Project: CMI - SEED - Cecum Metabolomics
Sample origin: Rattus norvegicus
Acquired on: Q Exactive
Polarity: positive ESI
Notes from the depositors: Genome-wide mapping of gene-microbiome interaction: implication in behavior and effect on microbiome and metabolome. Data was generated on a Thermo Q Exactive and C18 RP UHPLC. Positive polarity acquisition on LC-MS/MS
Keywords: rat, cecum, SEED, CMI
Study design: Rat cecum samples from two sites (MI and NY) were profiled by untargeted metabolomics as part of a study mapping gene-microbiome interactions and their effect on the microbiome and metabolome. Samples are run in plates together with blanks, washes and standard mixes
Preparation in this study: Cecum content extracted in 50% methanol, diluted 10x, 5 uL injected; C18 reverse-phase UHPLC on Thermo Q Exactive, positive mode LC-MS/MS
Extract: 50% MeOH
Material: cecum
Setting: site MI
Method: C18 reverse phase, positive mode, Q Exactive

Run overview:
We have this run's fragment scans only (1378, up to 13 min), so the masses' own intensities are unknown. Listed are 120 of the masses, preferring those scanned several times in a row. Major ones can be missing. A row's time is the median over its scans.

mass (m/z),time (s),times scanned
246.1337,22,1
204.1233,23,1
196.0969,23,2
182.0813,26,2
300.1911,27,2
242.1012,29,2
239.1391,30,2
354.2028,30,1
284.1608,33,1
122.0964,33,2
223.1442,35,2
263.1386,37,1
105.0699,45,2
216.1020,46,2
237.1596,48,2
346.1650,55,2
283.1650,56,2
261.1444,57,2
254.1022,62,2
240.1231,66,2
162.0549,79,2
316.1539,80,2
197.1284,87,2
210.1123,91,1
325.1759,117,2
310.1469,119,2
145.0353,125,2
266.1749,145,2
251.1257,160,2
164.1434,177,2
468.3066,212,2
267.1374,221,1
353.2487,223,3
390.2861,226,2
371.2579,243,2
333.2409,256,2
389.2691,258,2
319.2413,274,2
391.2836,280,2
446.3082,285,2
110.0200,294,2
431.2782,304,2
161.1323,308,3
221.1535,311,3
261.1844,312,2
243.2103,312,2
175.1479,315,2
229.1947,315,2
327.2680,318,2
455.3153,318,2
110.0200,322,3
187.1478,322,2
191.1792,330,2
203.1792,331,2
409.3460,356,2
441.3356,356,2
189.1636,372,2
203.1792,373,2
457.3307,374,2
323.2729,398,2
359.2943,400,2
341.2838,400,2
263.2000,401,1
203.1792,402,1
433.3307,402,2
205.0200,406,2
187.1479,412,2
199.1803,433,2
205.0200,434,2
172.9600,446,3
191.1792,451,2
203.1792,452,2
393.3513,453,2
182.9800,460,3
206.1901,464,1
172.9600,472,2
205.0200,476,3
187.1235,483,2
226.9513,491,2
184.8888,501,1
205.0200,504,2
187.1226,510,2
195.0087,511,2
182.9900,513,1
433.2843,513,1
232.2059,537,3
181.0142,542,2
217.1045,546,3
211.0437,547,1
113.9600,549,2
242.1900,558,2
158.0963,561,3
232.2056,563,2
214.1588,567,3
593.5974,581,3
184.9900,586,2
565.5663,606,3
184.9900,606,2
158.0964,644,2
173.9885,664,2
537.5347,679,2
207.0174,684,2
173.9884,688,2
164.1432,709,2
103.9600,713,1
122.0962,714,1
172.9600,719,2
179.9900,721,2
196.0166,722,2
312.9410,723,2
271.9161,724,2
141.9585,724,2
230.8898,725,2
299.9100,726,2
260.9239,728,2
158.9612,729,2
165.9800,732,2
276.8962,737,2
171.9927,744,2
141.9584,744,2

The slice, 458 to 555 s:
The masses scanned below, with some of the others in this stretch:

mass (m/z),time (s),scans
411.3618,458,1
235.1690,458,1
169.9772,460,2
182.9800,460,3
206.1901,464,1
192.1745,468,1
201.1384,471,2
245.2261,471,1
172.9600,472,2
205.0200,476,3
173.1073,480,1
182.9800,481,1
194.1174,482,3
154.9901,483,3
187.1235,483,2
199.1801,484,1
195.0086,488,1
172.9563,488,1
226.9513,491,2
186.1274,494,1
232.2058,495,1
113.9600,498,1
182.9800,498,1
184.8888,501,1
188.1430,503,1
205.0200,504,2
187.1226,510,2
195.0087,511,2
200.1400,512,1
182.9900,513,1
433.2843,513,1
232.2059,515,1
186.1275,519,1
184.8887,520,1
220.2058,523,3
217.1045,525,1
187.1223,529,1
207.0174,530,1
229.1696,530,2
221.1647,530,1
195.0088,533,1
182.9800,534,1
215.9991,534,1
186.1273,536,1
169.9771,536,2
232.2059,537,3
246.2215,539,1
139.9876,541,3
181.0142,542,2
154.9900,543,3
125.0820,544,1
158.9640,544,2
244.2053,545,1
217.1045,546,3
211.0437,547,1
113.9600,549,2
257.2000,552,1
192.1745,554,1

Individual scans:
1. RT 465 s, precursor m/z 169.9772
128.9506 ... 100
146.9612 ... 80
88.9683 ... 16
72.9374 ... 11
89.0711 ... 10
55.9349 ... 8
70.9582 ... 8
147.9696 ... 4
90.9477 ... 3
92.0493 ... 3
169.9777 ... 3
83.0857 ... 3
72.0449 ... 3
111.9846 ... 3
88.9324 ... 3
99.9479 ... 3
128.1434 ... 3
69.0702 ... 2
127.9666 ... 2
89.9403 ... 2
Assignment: Reads as inorganic or metal-containing ion. Estimated probability 0.80.

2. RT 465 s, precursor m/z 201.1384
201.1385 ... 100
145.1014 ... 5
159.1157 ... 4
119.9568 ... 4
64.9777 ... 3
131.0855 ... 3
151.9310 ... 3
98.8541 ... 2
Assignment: Composition C13H17N2+; not identified further. A better scan would help confirm this.

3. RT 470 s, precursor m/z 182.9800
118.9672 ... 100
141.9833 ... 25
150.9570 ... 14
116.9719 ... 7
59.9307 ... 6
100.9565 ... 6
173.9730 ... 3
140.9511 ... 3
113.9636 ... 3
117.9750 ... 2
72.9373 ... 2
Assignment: Reads as inorganic or metal-containing ion. Estimated probability 0.80.

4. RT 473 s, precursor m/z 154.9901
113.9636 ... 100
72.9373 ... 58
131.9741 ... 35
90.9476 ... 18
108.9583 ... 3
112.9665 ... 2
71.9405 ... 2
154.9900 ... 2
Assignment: Reads as inorganic or metal-containing ion. Estimated probability 0.80.

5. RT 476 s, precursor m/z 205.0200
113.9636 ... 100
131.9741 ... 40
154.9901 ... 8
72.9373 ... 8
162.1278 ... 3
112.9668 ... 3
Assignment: Reads as inorganic or metal-containing ion. Estimated probability 0.80.

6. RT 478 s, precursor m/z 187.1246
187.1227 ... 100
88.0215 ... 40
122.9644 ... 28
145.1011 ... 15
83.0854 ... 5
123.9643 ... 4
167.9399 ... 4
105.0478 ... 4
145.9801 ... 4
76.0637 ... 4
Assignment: Low-mass fragments fit 145.1011 C11H13+, 83.0854 C6H11+.

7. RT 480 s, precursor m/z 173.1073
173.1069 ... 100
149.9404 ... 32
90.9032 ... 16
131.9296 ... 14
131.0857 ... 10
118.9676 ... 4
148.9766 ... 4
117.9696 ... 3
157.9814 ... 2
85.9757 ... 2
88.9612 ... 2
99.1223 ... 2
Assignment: Reads as inorganic or metal-containing ion. Estimated probability 0.80.

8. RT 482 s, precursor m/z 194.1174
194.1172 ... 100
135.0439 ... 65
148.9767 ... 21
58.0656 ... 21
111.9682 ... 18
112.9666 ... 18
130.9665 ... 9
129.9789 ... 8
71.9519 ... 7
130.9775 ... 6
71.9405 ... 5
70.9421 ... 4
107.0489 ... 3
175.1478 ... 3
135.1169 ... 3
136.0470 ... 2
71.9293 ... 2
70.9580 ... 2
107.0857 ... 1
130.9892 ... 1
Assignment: C11H16NO2+; most likely C11H16NO2 as [M]+. No structure assigned. Estimated probability 0.75.
Candidates for C11H16NO2 [M]+, with the chance of each:
- (4-carboxyphenyl)methyl-trimethylazanium, C[N+](C)(C)Cc1ccc(C(=O)O)cc1 (53%)
- something else (47%)
Peak formulas, by exact mass:
- m/z 58.0656 C3H8N+
- m/z 107.0489 C7H7O+ (C4H9NO lost)
- m/z 135.0439 C8H7O2+ (C3H9N lost)
- m/z 194.1172 C11H16NO2+ (precursor)

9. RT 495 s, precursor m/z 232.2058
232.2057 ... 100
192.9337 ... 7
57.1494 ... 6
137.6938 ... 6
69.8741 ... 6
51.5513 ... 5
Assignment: Composition C16H26N+; not identified further. A better scan would help confirm this.

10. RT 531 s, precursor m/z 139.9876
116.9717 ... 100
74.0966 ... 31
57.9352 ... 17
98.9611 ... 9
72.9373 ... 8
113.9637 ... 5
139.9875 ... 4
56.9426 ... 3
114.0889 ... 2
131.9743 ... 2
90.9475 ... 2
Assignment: Reads as inorganic or metal-containing ion. Estimated probability 0.80.

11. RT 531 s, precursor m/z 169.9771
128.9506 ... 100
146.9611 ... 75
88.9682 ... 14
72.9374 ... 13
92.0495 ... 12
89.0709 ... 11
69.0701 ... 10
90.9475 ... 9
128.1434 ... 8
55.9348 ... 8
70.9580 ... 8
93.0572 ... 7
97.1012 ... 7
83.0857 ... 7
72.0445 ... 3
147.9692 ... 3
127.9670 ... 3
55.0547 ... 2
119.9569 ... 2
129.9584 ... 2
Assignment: Reads as inorganic or metal-containing ion. Estimated probability 0.80.

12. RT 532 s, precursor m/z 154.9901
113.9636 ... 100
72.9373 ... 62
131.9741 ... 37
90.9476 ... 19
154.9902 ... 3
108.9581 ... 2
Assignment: Reads as inorganic or metal-containing ion. Estimated probability 0.80.

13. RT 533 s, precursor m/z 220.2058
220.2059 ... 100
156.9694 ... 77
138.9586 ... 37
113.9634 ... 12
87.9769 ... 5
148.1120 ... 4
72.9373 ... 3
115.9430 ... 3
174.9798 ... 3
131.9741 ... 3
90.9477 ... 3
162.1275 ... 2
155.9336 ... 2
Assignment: Reads as inorganic or metal-containing ion. Estimated probability 0.80.

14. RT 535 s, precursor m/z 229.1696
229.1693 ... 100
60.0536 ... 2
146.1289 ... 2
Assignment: Ion formula probably C15H21N2+. A better scan would help confirm this.

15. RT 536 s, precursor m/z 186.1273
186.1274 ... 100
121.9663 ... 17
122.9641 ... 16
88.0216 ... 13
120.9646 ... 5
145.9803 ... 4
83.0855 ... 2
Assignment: Reads as inorganic or metal-containing ion. A better scan would help confirm this. Estimated probability 0.78.

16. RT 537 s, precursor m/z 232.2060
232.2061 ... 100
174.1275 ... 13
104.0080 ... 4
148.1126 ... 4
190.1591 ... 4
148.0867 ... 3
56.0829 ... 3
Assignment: C16H26N+; most likely C16H25N as [M+H]+. No structure assigned. Estimated probability 0.85.
Peak formulas, by exact mass:
- m/z 148.1126 C10H14N+ (C6H12 lost)
- m/z 174.1275 C12H16N+ (C4H10 lost)
- m/z 190.1591 C13H20N+ (C3H6 lost)
- m/z 232.2061 C16H26N+ (precursor)

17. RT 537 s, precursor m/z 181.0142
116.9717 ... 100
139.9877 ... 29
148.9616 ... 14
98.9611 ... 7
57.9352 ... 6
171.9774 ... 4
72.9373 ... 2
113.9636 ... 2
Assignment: Reads as inorganic or metal-containing ion. Estimated probability 0.80.

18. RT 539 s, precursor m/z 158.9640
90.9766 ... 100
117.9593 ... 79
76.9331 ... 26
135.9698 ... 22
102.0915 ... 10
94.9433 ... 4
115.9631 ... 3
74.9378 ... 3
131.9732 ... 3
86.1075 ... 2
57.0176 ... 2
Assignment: Reads as salt cluster ion. Estimated probability 0.80.

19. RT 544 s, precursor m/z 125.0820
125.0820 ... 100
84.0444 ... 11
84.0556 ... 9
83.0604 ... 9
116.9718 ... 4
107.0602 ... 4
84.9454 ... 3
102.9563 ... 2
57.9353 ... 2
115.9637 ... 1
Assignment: Ion formula probably C5H9N4+.

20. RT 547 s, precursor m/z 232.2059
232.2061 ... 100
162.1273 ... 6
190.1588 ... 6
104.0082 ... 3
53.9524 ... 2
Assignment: C16H26N+; most likely C16H25N as [M+H]+. No structure assigned. Estimated probability 0.83.
Candidates for C16H25N [M+H]+, with the chance of each:
- CC(=CC=CC(C)C)C1CCC(C)(C#N)CC1 (7%)
- 3,3-dimethyl-1-(2-methyl-5-propan-2-ylphenyl)pyrrolidine, Cc1ccc(C(C)C)cc1N1CCC(C)(C)C1 (5%)
- something else (88%)
Peak formulas, by exact mass:
- m/z 162.1273 C11H16N+ (C5H10 lost)
- m/z 190.1588 C13H20N+ (C3H6 lost)
- m/z 232.2061 C16H26N+ (precursor)

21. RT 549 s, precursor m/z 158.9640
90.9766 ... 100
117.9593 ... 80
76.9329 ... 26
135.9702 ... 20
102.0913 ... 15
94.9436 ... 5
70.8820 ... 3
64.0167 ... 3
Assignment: Reads as salt cluster ion. Estimated probability 0.80.

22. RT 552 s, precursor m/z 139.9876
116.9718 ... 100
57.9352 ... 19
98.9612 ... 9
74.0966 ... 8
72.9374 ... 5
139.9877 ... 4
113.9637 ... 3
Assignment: Reads as inorganic or metal-containing ion. A better scan would help confirm this. Estimated probability 0.78.

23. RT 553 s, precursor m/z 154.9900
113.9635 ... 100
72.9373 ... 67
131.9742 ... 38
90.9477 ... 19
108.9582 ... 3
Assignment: Reads as inorganic or metal-containing ion. Estimated probability 0.80.

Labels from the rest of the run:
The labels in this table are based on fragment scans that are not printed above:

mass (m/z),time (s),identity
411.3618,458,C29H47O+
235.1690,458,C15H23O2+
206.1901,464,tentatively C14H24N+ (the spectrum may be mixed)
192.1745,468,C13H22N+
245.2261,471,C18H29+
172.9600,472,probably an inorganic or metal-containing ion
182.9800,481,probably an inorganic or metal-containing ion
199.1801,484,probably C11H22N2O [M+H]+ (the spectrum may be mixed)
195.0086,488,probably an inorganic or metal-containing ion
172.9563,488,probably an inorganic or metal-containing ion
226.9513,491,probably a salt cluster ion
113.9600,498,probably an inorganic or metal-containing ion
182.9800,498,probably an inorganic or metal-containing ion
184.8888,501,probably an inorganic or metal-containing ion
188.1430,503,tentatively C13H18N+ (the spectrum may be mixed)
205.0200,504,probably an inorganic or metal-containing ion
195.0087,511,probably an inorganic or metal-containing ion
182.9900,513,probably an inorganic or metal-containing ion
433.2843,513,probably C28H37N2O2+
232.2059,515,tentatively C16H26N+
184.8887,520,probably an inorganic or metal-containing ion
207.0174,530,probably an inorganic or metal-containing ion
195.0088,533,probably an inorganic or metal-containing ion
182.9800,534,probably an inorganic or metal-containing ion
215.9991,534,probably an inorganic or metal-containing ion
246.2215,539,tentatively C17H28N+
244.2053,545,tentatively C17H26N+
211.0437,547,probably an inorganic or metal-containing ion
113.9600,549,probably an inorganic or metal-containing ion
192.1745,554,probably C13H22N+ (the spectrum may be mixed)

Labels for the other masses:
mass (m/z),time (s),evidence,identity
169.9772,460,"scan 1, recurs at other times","probably an inorganic or metal-containing ion (perhaps background, or a peak's tail)"
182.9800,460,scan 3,probably an inorganic or metal-containing ion
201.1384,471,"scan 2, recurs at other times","probably C13H17N2+ (perhaps background, or a peak's tail)"
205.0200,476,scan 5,probably an inorganic or metal-containing ion
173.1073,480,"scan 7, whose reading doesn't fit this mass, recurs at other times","unassigned (perhaps background, or a peak's tail)"
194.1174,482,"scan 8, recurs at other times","probably C11H16NO2 [M]+ (perhaps background, or a peak's tail)"
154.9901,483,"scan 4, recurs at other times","probably an inorganic or metal-containing ion (perhaps background, or a peak's tail)"
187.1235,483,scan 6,unassigned
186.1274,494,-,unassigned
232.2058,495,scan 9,probably C16H26N+
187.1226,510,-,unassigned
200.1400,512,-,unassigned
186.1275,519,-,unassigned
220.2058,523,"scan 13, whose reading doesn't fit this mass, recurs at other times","unassigned (perhaps background, or a peak's tail)"
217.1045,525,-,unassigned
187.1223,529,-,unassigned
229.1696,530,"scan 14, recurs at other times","tentatively C15H21N2+ (perhaps background, or a peak's tail)"
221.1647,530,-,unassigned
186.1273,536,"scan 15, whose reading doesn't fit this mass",unassigned
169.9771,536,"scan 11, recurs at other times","probably an inorganic or metal-containing ion (perhaps background, or a peak's tail)"
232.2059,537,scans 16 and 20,probably C16H25N [M+H]+
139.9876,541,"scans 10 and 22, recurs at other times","probably an inorganic or metal-containing ion (perhaps background, or a peak's tail)"
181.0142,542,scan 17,probably an inorganic or metal-containing ion
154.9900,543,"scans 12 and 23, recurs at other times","probably an inorganic or metal-containing ion (perhaps background, or a peak's tail)"
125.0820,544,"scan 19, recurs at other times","tentatively C5H9N4+ (perhaps background, or a peak's tail)"
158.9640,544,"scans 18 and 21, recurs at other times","probably a salt cluster ion (perhaps background, or a peak's tail)"
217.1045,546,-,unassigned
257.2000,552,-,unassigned